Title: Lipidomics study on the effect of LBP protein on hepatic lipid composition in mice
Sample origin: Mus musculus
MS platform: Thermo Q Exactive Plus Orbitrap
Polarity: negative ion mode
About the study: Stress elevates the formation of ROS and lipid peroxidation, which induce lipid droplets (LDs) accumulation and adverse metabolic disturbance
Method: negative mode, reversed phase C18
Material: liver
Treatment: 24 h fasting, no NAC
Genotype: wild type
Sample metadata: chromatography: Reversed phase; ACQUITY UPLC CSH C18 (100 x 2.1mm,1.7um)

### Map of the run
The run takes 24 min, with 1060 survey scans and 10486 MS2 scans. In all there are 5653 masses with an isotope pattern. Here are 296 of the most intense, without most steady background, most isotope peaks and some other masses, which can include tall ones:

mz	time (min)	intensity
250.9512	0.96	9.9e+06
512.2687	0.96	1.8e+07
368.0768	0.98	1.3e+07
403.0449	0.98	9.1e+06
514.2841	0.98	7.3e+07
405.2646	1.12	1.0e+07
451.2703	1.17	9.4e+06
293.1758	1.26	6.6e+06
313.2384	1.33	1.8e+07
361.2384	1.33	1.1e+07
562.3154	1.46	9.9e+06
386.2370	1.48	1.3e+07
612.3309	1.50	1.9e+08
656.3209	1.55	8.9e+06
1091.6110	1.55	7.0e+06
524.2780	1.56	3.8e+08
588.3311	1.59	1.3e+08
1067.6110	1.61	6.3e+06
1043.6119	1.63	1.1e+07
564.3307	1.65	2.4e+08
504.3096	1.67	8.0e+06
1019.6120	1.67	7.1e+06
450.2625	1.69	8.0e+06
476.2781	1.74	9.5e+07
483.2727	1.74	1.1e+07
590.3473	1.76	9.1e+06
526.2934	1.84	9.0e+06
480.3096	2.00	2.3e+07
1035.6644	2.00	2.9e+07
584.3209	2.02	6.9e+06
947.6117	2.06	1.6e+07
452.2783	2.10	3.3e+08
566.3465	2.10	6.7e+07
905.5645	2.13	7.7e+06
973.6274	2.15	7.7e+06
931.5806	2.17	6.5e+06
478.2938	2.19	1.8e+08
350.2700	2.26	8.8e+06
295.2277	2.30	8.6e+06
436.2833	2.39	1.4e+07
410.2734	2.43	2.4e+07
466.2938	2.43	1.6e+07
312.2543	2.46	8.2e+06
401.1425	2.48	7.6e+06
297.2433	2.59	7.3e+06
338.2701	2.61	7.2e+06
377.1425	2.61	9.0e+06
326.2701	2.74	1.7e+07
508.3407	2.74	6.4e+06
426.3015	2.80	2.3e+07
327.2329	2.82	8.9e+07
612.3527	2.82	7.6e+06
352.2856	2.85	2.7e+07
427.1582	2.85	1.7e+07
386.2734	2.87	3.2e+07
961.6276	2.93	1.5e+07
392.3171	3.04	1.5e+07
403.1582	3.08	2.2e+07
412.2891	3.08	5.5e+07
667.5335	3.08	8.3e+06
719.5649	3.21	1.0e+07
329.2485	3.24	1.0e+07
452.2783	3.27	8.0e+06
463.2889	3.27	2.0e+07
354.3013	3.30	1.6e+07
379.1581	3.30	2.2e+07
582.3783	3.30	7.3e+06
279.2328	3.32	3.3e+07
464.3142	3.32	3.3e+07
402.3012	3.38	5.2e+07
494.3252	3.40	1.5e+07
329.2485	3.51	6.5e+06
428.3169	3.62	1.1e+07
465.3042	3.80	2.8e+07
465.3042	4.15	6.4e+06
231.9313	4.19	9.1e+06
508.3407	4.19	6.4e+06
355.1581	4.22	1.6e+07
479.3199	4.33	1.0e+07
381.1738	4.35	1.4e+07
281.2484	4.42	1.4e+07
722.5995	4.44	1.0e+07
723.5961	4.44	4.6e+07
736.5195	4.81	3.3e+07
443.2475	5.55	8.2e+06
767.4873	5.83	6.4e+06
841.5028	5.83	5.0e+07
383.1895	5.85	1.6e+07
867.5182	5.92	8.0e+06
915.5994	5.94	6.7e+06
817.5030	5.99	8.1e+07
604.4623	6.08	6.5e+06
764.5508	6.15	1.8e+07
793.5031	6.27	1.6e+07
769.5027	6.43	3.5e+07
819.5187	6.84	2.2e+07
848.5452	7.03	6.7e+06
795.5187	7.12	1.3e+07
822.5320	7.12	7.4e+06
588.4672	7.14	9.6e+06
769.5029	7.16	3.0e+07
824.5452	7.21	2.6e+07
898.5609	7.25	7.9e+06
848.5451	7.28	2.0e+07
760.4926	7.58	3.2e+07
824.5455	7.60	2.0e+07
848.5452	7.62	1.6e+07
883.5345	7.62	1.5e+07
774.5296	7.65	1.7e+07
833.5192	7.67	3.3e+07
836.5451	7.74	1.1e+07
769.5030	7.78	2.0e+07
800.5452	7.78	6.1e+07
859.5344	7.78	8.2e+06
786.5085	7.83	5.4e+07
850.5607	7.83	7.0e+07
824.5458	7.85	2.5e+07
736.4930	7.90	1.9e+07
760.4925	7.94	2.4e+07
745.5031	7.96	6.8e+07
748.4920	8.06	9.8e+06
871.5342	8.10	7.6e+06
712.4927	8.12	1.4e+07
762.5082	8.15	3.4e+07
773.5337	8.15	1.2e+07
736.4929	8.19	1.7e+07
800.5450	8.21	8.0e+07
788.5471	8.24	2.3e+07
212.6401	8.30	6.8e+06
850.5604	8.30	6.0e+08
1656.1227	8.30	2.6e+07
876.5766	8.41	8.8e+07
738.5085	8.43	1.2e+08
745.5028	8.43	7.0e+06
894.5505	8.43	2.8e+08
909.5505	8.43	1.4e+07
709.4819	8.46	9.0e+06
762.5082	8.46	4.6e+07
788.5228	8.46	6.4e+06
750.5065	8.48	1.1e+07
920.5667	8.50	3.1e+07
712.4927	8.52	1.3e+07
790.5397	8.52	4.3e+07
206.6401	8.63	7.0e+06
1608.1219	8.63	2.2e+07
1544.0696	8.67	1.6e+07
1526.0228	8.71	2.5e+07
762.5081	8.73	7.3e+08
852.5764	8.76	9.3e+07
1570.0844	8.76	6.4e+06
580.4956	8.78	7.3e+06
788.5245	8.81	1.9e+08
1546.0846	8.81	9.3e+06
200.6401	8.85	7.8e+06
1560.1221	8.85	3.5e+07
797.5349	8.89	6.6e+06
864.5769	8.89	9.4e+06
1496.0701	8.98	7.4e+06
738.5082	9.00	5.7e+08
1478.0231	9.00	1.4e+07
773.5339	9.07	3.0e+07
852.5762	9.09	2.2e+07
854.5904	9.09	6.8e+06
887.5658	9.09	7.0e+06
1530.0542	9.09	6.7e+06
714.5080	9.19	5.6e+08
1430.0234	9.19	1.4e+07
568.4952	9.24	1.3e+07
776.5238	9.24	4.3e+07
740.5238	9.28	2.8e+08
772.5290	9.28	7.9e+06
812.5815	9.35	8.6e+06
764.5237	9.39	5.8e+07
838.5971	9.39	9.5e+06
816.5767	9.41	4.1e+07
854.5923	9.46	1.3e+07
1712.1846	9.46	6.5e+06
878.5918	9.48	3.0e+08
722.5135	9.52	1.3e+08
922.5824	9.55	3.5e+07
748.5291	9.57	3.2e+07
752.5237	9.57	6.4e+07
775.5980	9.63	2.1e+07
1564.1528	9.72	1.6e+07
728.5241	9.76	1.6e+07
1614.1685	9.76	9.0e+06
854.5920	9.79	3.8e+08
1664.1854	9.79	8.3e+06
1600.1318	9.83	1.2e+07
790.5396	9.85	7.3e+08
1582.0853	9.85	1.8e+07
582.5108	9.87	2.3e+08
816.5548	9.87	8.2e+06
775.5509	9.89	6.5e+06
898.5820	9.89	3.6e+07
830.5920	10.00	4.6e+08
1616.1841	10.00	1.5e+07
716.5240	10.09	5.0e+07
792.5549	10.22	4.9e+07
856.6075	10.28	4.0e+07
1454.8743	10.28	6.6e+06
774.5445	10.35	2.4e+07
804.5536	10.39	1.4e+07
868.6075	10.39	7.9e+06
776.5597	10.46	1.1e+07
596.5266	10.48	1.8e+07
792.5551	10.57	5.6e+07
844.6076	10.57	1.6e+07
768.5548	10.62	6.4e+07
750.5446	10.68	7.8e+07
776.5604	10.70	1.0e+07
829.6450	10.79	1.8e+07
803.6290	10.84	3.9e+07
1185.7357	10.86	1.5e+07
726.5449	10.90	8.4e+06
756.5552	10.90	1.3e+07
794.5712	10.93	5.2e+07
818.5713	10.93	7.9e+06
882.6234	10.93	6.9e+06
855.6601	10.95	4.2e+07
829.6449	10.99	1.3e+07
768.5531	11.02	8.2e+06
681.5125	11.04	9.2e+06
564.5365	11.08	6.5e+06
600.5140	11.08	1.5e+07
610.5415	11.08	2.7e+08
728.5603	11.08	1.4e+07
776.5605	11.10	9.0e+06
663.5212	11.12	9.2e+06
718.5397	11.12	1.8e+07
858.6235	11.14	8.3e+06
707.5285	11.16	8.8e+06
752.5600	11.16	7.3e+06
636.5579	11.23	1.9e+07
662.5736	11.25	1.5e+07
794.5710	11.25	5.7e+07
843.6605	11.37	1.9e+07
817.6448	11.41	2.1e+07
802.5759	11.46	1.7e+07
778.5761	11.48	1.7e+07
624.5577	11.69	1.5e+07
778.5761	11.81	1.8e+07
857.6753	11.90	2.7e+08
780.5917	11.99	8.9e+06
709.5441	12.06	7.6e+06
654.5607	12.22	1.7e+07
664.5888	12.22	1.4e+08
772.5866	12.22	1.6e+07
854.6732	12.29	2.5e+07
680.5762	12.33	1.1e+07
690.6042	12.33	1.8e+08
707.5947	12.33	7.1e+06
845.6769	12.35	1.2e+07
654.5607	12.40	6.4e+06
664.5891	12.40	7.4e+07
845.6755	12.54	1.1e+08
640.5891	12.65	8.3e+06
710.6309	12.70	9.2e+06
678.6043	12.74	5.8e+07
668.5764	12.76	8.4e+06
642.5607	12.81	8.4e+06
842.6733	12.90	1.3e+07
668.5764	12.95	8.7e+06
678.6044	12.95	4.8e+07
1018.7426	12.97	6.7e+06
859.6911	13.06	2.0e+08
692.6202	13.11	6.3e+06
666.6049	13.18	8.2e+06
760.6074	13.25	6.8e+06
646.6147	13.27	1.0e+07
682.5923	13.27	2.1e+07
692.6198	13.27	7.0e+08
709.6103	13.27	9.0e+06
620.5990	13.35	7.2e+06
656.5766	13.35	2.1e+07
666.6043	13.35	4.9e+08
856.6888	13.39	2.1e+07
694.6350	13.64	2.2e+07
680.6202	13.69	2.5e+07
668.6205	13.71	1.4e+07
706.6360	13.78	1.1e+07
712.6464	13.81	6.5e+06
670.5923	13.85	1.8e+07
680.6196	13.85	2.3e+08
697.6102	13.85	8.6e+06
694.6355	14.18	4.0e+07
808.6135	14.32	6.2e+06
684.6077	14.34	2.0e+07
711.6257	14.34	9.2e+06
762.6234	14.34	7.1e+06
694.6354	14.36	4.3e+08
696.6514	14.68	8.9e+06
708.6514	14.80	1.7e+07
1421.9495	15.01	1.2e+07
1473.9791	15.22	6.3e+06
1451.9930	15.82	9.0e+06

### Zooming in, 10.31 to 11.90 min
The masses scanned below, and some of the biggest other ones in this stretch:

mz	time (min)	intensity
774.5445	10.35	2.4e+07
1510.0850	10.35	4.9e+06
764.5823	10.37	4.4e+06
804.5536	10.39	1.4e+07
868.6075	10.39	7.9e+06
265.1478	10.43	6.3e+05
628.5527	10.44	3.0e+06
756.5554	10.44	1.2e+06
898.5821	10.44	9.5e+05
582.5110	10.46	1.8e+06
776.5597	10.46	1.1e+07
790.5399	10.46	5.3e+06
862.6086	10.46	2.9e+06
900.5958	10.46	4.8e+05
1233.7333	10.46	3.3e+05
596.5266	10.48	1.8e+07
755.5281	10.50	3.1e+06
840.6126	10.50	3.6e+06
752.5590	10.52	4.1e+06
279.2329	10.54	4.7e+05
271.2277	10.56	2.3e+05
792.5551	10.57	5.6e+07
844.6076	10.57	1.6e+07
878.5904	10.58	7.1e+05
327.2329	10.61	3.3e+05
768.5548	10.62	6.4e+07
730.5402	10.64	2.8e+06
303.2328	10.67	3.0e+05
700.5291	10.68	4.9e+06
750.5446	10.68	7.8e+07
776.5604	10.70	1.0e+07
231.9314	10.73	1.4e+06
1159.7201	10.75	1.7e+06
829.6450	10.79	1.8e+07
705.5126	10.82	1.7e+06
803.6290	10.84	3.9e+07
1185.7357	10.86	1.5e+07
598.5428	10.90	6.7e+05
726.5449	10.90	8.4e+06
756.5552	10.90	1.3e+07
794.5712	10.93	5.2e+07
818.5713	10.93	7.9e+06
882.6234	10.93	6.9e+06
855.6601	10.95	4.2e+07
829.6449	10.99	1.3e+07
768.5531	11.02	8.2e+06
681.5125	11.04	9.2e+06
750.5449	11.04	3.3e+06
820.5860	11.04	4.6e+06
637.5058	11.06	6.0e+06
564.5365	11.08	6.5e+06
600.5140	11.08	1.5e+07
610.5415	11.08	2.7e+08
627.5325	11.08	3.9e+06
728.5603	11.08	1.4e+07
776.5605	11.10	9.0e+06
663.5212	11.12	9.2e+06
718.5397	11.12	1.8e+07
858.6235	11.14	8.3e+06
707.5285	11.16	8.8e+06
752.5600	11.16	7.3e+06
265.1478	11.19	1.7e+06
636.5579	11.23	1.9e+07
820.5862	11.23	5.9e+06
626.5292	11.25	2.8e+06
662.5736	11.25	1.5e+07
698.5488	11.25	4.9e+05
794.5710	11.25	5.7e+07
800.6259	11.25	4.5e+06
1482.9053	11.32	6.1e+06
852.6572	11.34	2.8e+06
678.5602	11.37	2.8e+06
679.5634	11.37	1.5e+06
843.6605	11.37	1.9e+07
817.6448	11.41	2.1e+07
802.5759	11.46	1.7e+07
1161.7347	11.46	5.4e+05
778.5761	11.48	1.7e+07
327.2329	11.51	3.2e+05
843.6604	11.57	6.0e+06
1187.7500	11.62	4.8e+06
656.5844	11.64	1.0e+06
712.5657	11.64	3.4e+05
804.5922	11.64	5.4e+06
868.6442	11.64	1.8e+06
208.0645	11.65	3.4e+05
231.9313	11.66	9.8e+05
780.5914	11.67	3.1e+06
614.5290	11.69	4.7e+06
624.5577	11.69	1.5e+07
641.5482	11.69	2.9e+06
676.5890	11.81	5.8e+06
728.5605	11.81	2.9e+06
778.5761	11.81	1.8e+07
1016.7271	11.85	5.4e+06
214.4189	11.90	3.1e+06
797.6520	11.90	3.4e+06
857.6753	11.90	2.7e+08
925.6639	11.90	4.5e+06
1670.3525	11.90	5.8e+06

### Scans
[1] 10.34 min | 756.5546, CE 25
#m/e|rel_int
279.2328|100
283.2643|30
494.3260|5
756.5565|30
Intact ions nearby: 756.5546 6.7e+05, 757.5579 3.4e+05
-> Likely formula C42H80NO8P ([M-H]-, ion C42H79NO8P-). (p = 0.95). Class: Glycerophospholipids.
Annotated peaks: 756.5565 C42H79NO8P- precursor; 494.3260 C24H49NO7P-; 283.2643 C18H35O2-; 279.2328 C18H31O2-

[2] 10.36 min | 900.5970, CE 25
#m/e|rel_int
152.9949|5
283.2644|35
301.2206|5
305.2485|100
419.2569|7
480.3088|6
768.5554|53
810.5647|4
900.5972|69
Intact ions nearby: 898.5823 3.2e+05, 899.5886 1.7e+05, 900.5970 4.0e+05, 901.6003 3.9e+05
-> Ion formula probably C48H87NO12P-. Another ion of the same compound would help confirm this. (p = 0.51).
Annotated peaks: 900.5972 C48H87NO12P- precursor; 810.5647 C45H81NO9P-; 768.5554 C43H79NO8P-; 480.3088 C23H47NO7P-; 419.2569 C21H40O6P-; 305.2485 C20H33O2-; 283.2644 C18H35O2-; 152.9949 C3H6O5P-

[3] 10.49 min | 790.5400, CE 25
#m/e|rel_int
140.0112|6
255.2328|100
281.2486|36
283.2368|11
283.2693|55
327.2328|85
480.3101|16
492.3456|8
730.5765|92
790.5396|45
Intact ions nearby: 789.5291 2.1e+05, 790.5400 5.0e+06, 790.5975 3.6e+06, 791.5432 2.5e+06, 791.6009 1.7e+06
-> Composition C45H77NO8P-; not identified further. (p = 0.94). Class: Glycerophospholipids.
Annotated peaks: 790.5396 C45H77NO8P- precursor; 492.3456 C25H51NO6P-; 327.2328 C22H31O2-; 281.2486 C18H33O2-; 255.2328 C16H31O2-; 140.0112 C2H7NO4P-

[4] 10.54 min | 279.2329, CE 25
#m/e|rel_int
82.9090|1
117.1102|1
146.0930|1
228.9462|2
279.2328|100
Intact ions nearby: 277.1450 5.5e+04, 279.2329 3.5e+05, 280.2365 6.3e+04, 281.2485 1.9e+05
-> Ion formula probably C18H31O2-. May be an in-source fragment.

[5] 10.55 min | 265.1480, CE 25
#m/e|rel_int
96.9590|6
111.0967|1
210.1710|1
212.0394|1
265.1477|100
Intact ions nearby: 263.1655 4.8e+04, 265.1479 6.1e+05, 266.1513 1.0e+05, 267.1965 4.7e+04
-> Ion formula probably C12H25O4S-.

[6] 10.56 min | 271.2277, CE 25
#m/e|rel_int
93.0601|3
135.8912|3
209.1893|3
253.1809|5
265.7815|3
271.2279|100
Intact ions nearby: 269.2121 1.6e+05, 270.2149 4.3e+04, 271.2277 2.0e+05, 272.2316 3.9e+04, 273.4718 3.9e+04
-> Ion formula probably C16H31O3-. A better scan would help confirm this.

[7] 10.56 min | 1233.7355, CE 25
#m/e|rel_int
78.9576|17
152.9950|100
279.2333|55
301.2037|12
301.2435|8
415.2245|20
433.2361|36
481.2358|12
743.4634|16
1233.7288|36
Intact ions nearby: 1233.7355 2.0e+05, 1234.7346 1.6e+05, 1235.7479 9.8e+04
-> Likely formula C67H112O16P2 ([M-H]-, ion C67H111O16P2-). (p = 0.81). Class: Glycerophospholipids.
Annotated peaks: 1233.7288 C67H111O16P2- precursor; 481.2358 C25H38O7P-; 433.2361 C21H38O7P-; 415.2245 C21H36O6P-; 279.2333 C18H31O2-; 152.9950 C3H6O5P-
Chance of each structure for C67H112O16P2 [M-H]-: CCC=CCC=CCC=CCC=CCC=CCC=CCCC(=O)OCC(O)COP(=O)(O)OCC(O)COP(=O)(O)OCC(COC(=O)CCCCCCCC=CCC=CCCCCC)OC(=O)CCCCCCCC=CCC=CCCCCC (0.18); not listed (0.82)

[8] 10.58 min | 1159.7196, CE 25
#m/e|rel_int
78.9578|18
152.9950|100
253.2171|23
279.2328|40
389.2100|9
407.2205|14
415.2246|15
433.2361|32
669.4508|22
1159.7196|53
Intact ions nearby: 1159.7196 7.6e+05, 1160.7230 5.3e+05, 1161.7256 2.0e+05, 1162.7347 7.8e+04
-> Likely formula C61H110O16P2 ([M-H]-, ion C61H109O16P2-). (p = 0.78). Class: Glycerophospholipids.
Annotated peaks: 1159.7196 C61H109O16P2- precursor; 669.4508 C37H66O8P-; 433.2361 C21H38O7P-; 415.2246 C21H36O6P-; 407.2205 C19H36O7P-; 389.2100 C19H34O6P-; 279.2328 C18H31O2-; 253.2171 C16H29O2-; 152.9950 C3H6O5P-
Chance of each structure for C61H110O16P2 [M-H]-: CCCCCC=CCC=CCCCCCCCC(=O)OCC(COP(=O)(O)OCC(O)COP(=O)(O)OCC(O)COC(=O)CCCCCCCC=CCCCCCC)OC(=O)CCCCCCCC=CCC=CCCCCC (0.09); CCCCCC=CCC=CCCCCCCCC(=O)OCC(O)COP(=O)(O)OCC(O)COP(=O)(O)OCC(COC(=O)CCCCCCCC=CCCCCCC)OC(=O)CCCCCCCC=CCC=CCCCCC (0.06); CCCCCC=CCC=CCCCCCCCC(=O)OCC(O)COP(=O)(O)OCC(O)COP(=O)(O)OCC(COC(=O)CCCCCCCC=CCC=CCCCCC)OC(=O)CCCCCCCC=CCCCCCC (0.04); not listed (0.81)

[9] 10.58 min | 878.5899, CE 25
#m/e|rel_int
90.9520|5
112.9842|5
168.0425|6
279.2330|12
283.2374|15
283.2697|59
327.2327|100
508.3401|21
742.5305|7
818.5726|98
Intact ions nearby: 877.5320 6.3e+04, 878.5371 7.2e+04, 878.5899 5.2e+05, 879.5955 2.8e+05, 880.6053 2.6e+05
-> Likely formula C48H84NO8P ([M+HCOO]-, ion C49H85NO10P-).

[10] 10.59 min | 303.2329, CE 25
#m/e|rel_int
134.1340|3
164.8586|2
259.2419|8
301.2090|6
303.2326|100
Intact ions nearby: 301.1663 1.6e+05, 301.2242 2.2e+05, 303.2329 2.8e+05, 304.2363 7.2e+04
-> Composition C20H31O2-; not identified further. May be an in-source fragment.

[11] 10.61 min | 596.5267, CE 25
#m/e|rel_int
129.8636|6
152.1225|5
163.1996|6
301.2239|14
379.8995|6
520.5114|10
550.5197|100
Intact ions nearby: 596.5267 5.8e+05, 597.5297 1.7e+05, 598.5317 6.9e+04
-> Composition C36H70NO5-; not identified further. A better scan would help confirm this. (p = 0.94).
Annotated peaks: 550.5197 C35H68NO3-

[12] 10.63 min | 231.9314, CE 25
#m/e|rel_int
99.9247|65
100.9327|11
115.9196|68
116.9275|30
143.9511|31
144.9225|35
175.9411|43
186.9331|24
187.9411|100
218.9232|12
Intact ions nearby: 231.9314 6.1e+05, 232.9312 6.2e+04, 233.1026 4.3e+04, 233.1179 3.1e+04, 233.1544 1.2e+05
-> Likely inorganic or metal-containing ion. (p = 0.80)

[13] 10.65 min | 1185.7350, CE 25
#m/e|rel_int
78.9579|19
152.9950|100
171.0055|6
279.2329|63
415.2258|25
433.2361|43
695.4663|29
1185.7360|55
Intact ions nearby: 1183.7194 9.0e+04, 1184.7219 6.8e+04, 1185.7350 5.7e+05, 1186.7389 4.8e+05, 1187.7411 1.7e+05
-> Likely formula C63H112O16P2 ([M-H]-, ion C63H111O16P2-). (p = 0.74). Class: Glycerophospholipids.
Annotated peaks: 1185.7360 C63H111O16P2- precursor; 695.4663 C39H68O8P-; 433.2361 C21H38O7P-; 415.2258 C21H36O6P-; 279.2329 C18H31O2-; 171.0055 C3H8O6P-; 152.9950 C3H6O5P-
Chance of each structure for C63H112O16P2 [M-H]-: CCCCCC=CCC=CCCCCCCCC(=O)OCC(O)COP(=O)(O)OCC(O)COP(=O)(O)OCC(COC(=O)CCCCCCCC=CCC=CCCCCC)OC(=O)CCCCCCCC=CCC=CCCCCC (0.43); 1,2,2'-trilinoleoyl-,1'-monolysocardiolipin, CCCCCC=CCC=CCCCCCCCC(=O)OCC(COP(=O)(O)OCC(O)COP(=O)(O)OCC(CO)OC(=O)CCCCCCCC=CCC=CCCCCC)OC(=O)CCCCCCCC=CCC=CCCCCC (0.15); not listed (0.42)

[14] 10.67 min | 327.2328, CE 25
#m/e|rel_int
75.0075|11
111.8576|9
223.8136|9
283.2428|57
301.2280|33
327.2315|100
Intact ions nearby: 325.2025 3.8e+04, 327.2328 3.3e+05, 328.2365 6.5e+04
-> Ion formula probably C22H31O2-. May be an in-source fragment.

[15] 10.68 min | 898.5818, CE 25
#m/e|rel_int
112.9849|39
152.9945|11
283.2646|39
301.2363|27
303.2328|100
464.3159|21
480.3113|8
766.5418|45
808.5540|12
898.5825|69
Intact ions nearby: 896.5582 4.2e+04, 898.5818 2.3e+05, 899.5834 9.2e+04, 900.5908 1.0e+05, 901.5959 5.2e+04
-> Composition C48H85NO12P-; not identified further. (p = 0.92). Class: Glycerophospholipids. A better scan would help confirm this.
Annotated peaks: 898.5825 C48H85NO12P- precursor; 480.3113 C30H42NO4-; 464.3159 C30H42NO3-; 303.2328 C20H31O2-; 283.2646 C18H35O2-

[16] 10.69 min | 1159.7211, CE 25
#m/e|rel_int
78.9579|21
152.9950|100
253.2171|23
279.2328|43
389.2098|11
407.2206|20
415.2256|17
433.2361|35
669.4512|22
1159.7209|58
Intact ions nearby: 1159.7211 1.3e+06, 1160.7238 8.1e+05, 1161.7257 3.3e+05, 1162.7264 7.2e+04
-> Likely formula C61H110O16P2 ([M-H]-, ion C61H109O16P2-). (p = 0.78). Class: Glycerophospholipids.
Annotated peaks: 1159.7209 C61H109O16P2- precursor; 669.4512 C37H66O8P-; 433.2361 C21H38O7P-; 415.2256 C21H36O6P-; 407.2206 C19H36O7P-; 389.2098 C19H34O6P-; 279.2328 C18H31O2-; 253.2171 C16H29O2-; 152.9950 C3H6O5P-
Chance of each structure for C61H110O16P2 [M-H]-: CCCCCC=CCC=CCCCCCCCC(=O)OCC(COP(=O)(O)OCC(O)COP(=O)(O)OCC(O)COC(=O)CCCCCCCC=CCCCCCC)OC(=O)CCCCCCCC=CCC=CCCCCC (0.09); CCCCCC=CCC=CCCCCCCCC(=O)OCC(O)COP(=O)(O)OCC(O)COP(=O)(O)OCC(COC(=O)CCCCCCCC=CCCCCCC)OC(=O)CCCCCCCC=CCC=CCCCCC (0.06); CCCCCC=CCC=CCCCCCCCC(=O)OCC(O)COP(=O)(O)OCC(O)COP(=O)(O)OCC(COC(=O)CCCCCCCC=CCC=CCCCCC)OC(=O)CCCCCCCC=CCCCCCC (0.04); not listed (0.81)

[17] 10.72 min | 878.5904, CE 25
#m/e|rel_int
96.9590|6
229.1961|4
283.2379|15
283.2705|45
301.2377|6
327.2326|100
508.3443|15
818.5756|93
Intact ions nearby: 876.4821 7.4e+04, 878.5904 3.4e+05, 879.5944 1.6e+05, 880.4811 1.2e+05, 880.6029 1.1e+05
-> Likely formula C48H84NO8P ([M+HCOO]-, ion C49H85NO10P-).

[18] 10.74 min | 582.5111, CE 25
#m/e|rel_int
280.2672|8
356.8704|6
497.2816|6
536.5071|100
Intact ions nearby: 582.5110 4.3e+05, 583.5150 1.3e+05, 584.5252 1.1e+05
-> Composition C35H68NO5-; not identified further. A better scan would help confirm this.

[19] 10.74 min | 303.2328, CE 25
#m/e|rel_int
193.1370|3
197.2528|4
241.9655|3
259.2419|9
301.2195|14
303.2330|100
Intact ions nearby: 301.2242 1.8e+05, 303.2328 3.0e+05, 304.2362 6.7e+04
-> Ion formula probably C20H31O2-. May be an in-source fragment.

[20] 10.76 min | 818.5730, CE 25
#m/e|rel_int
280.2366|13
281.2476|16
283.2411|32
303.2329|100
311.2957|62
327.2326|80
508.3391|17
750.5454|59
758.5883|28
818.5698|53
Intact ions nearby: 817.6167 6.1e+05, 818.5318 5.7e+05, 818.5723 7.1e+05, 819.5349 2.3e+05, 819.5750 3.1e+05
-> A weak lead: PE 42:6, C47H82NO8P, [M-H]-. A better scan would help confirm this. (p = 0.56) The spectrum may be mixed.
Annotated peaks: 818.5698 C47H81NO8P- precursor; 750.5454 C43H77NO7P-; 508.3391 C25H51NO7P-; 327.2326 C22H31O2-; 311.2957 C20H39O2-; 303.2329 C20H31O2-; 281.2476 C18H33O2-

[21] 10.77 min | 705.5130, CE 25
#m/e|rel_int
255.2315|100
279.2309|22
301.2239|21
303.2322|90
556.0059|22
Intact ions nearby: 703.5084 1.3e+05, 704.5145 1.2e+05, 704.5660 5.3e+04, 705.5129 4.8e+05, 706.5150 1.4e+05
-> Unassigned.

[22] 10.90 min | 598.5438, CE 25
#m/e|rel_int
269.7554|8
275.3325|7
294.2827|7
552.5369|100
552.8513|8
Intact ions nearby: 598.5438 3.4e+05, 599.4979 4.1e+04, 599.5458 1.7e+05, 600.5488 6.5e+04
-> Likely inorganic or metal-containing ion. (p = 0.65)

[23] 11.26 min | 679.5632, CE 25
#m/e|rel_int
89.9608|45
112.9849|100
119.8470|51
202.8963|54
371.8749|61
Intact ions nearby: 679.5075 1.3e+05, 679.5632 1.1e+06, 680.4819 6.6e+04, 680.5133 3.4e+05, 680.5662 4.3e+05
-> Likely inorganic or metal-containing ion. (p = 0.65)

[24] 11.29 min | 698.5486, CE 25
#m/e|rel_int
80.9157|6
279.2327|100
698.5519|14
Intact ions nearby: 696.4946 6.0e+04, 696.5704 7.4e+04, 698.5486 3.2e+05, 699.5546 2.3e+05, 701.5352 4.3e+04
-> Candidate ion formulas, none certain: C40H77NO6P-, score 0.63.

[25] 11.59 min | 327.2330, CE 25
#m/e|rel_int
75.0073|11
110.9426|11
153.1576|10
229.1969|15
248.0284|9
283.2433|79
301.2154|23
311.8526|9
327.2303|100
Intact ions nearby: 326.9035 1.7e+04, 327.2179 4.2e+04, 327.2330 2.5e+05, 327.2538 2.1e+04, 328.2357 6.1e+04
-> Mass differences fit CO2 to 283.2433. Candidate ion formulas, none certain: C22H31O2-, score 0.60. If right, neutral C22H32O2, [M-H]-. If C22H31O2-: peaks explained: 283.2433 C21H31-, 229.1969 C17H25-.

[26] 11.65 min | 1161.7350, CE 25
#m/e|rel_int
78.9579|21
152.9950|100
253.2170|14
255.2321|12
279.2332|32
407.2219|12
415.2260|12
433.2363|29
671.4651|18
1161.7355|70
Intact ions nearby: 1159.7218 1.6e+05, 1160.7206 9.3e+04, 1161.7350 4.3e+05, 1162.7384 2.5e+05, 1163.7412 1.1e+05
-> Ion formula probably C61H111O16P2-. (p = 0.59). Class: Glycerophospholipids.
Annotated peaks: 1161.7355 C61H111O16P2- precursor; 671.4651 C37H68O8P-; 433.2363 C21H38O7P-; 415.2260 C21H36O6P-; 407.2219 C26H31O4-; 279.2332 C18H31O2-; 255.2321 C16H31O2-; 253.2170 C16H29O2-; 152.9950 C3H6O5P-

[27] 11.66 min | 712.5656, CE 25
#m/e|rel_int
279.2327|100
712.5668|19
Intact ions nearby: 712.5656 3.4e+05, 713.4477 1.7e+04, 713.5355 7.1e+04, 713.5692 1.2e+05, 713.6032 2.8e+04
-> Ion formula probably C41H79NO6P-. (p = 0.53).
Annotated peaks: 712.5668 C41H79NO6P- precursor; 279.2327 C18H31O2-

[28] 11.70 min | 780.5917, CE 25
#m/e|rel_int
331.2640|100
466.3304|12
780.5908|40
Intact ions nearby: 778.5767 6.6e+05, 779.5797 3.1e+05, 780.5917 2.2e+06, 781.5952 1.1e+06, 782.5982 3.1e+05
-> Likely the lipid PE O-40:4 (C45H84NO7P, [M-H]-). (p = 0.81).
Annotated peaks: 780.5908 C45H83NO7P- precursor; 466.3304 C23H49NO6P-; 331.2640 C22H35O2-

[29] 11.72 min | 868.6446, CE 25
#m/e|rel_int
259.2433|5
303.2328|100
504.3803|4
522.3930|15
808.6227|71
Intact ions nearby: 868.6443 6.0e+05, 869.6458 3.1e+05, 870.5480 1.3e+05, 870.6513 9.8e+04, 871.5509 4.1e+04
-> Likely the lipid PC O-40:4 (C48H90NO7P, [M+HCOO]-). (p = 0.72).
Annotated peaks: 808.6227 C47H87NO7P-; 522.3930 C27H57NO6P-; 303.2328 C20H31O2-; 259.2433 C19H31-

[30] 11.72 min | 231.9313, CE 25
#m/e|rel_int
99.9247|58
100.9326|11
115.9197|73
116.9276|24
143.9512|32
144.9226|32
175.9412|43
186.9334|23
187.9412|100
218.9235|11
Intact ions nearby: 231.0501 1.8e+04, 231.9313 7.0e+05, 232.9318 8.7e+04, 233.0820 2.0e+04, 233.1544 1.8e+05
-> Likely inorganic or metal-containing ion. (p = 0.80)

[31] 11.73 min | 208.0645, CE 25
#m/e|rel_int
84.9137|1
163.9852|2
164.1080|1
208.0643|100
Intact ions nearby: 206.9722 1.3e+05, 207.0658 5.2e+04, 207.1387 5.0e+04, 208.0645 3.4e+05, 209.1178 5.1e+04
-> Ion formula probably C7H14NO4S-. A better scan would help confirm this.

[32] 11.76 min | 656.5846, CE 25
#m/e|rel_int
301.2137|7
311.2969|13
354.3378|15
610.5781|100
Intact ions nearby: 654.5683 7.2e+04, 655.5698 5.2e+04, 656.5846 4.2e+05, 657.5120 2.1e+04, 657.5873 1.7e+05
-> Mass differences fit CH2O2 to 610.5781. Candidate ion formulas, none certain: C39H78NO6-, score 0.95. If C39H78NO6-: peaks explained: 610.5781 C38H76NO4-, 354.3378 C22H44NO2-.

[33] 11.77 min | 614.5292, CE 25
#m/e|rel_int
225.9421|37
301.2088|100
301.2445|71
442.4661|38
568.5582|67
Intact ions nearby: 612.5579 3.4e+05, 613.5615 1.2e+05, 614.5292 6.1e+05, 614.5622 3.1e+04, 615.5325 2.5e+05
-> Ion formula probably C37H73ClNO3-. Another ion of the same compound would help confirm this. Some main peaks are unassigned, so the spectrum may be mixed.

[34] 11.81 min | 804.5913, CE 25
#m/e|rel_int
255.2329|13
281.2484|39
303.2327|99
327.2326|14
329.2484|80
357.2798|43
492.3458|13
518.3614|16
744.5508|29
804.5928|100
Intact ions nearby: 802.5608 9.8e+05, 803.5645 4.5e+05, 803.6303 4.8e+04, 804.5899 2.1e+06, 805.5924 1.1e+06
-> Likely formula C47H84NO7P ([M-H]-, ion C47H83NO7P-). (p = 0.74). Class: Glycerophospholipids.
Annotated peaks: 804.5928 C47H83NO7P- precursor; 518.3614 C27H53NO6P-; 492.3458 C25H51NO6P-; 357.2798 C24H37O2-; 329.2484 C22H33O2-; 327.2326 C22H31O2-; 303.2327 C20H31O2-; 281.2484 C18H33O2-; 255.2329 C16H31O2-

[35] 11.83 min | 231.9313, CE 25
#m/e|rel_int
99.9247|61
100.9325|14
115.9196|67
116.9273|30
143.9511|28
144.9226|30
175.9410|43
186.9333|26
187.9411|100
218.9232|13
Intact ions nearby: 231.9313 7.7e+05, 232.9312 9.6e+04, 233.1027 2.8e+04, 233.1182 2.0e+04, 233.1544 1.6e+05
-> Likely inorganic or metal-containing ion. (p = 0.80)

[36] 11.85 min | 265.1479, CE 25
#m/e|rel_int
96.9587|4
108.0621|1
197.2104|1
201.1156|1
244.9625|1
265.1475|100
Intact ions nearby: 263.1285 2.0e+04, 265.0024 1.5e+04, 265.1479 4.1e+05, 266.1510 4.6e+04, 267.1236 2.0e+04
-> Ion formula probably C12H25O4S-.

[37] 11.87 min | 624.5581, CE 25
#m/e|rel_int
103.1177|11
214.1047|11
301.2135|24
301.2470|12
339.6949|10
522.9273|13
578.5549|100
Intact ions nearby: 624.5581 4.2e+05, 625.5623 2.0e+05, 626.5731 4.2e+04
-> Comes out with scan 33, and together they fit one molecule, C37H73NO3, as [M+Cl]- there and [M+HCOO]- here. That would make the ion C38H74NO5-.

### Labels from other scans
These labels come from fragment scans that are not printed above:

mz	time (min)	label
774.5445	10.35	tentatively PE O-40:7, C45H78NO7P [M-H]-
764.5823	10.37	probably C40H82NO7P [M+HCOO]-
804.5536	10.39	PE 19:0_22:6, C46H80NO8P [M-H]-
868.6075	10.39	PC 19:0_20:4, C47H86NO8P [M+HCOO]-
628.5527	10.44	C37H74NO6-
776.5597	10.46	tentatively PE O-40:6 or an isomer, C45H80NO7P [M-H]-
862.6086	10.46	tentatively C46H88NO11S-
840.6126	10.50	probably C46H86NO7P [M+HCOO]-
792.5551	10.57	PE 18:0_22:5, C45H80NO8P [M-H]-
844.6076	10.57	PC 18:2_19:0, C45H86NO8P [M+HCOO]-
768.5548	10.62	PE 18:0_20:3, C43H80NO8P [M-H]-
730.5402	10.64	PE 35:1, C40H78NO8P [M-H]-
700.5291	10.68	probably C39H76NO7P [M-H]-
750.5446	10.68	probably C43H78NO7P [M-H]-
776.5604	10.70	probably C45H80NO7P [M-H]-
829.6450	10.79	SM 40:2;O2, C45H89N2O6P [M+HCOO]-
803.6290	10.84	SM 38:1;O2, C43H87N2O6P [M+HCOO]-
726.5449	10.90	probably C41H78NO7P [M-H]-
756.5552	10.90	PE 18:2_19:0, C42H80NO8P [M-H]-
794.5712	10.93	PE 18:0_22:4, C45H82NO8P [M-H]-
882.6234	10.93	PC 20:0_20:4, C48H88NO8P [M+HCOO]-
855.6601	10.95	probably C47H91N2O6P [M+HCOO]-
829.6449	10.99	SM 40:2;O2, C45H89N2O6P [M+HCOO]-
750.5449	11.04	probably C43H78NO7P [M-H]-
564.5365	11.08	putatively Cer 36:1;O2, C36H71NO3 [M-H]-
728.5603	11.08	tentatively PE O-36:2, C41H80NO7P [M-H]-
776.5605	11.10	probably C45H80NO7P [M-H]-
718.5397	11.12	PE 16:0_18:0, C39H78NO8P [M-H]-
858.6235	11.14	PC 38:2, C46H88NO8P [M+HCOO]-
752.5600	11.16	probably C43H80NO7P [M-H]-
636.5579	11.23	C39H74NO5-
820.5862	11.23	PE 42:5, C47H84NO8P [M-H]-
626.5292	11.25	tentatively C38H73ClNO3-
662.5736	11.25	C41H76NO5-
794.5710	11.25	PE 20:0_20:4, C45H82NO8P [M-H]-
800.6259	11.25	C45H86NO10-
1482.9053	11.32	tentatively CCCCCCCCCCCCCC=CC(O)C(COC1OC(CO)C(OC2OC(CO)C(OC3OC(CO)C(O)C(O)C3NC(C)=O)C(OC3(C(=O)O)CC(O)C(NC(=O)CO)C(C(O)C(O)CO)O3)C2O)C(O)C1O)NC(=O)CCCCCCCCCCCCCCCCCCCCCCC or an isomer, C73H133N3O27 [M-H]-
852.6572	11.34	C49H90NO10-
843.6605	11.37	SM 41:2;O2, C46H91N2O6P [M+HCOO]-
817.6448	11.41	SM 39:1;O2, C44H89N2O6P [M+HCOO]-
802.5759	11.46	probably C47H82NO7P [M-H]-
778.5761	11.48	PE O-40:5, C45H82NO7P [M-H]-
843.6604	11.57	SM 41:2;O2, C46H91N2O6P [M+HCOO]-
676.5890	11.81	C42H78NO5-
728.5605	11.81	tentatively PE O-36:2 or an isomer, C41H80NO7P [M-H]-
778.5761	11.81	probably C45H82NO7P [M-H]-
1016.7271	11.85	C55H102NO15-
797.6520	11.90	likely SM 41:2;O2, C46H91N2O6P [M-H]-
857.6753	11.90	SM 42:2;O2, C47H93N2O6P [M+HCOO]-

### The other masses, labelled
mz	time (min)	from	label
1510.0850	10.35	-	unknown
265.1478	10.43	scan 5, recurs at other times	tentatively C12H25O4S- (perhaps background, or a peak's tail)
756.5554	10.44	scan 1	probably C42H80NO8P [M-H]-
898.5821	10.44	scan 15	probably C48H85NO12P-
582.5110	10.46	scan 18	probably C35H68NO5-
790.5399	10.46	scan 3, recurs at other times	C45H77NO8P- (perhaps background, or a peak's tail)
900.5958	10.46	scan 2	tentatively C48H87NO12P-
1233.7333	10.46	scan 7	probably C67H112O16P2 [M-H]-
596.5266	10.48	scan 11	probably C36H70NO5-
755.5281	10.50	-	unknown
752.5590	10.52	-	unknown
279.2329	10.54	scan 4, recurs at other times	tentatively C18H31O2- (perhaps background, or a peak's tail)
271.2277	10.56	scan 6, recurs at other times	tentatively C16H31O3- (perhaps background, or a peak's tail)
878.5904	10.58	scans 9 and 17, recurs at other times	probably C48H84NO8P [M+HCOO]- (perhaps background, or a peak's tail)
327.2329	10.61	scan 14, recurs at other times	tentatively C22H31O2- (perhaps background, or a peak's tail)
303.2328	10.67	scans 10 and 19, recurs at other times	probably C20H31O2- (perhaps background, or a peak's tail)
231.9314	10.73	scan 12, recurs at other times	probably an inorganic or metal-containing ion (perhaps background, or a peak's tail)
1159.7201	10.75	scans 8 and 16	probably C61H110O16P2 [M-H]-
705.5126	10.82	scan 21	unknown
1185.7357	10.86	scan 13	probably C63H112O16P2 [M-H]-
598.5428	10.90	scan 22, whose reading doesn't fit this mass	unknown
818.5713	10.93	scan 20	tentatively PE 42:6, C47H82NO8P [M-H]- (the spectrum may be mixed)
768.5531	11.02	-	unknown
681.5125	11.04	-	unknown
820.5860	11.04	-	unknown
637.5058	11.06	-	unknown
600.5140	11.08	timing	probably [M+Cl]- of the molecule that gives 564.5365 (putatively Cer 36:1;O2)
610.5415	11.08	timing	probably [M+HCOO]- of the molecule that gives 564.5365 (putatively Cer 36:1;O2)
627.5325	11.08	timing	probably [M+NO3]- of the molecule that gives 564.5365 (putatively Cer 36:1;O2)
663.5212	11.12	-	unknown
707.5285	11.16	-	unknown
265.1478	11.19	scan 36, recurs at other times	tentatively C12H25O4S- (perhaps background, or a peak's tail)
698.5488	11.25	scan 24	unknown
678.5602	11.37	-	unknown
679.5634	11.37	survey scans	probably an isotope peak of 678.5602
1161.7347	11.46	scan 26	tentatively C61H111O16P2-
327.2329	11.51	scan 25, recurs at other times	unknown (perhaps background, or a peak's tail)
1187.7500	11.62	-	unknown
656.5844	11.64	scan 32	unknown
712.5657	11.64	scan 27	tentatively C41H79NO6P-
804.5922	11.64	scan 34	probably C47H84NO7P [M-H]-
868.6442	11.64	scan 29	likely PC O-40:4, C48H90NO7P [M+HCOO]-
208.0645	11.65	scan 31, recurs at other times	tentatively C7H14NO4S- (perhaps background, or a peak's tail)
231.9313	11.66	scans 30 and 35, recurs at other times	probably an inorganic or metal-containing ion (perhaps background, or a peak's tail)
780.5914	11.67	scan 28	likely PE O-40:4, C45H84NO7P [M-H]-
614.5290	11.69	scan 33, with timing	probably [M+Cl]- of the molecule that gives 624.5577 (C37H73NO3)
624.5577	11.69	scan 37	probably C38H74NO5-, which with 614.5290 and 641.5482 fits [M+HCOO]- of C37H73NO3
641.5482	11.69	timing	probably [M+NO3]- of the molecule that gives 624.5577 (C37H73NO3)
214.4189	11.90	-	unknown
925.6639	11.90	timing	probably [M+HCOO+HCOONa]- of the molecule that gives 857.6753 (SM 42:2;O2)
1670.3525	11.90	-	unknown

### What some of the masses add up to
- At 11.08 min, 4 masses probably come from one molecule, putatively Cer 36:1;O2 (C36H71NO3): 564.5365 [M-H]-, 610.5415 [M+HCOO]-, 600.5140 [M+Cl]- and 627.5325 [M+NO3]-.
- At 11.69 min, 3 masses probably come from one molecule, C37H73NO3: 624.5577 [M+HCOO]-, 614.5290 [M+Cl]- and 641.5482 [M+NO3]-.
- At 11.90 min, 2 masses probably come from one molecule, SM 42:2;O2 (C47H93N2O6P): 857.6753 [M+HCOO]- and 925.6639 [M+HCOO+HCOONa]-.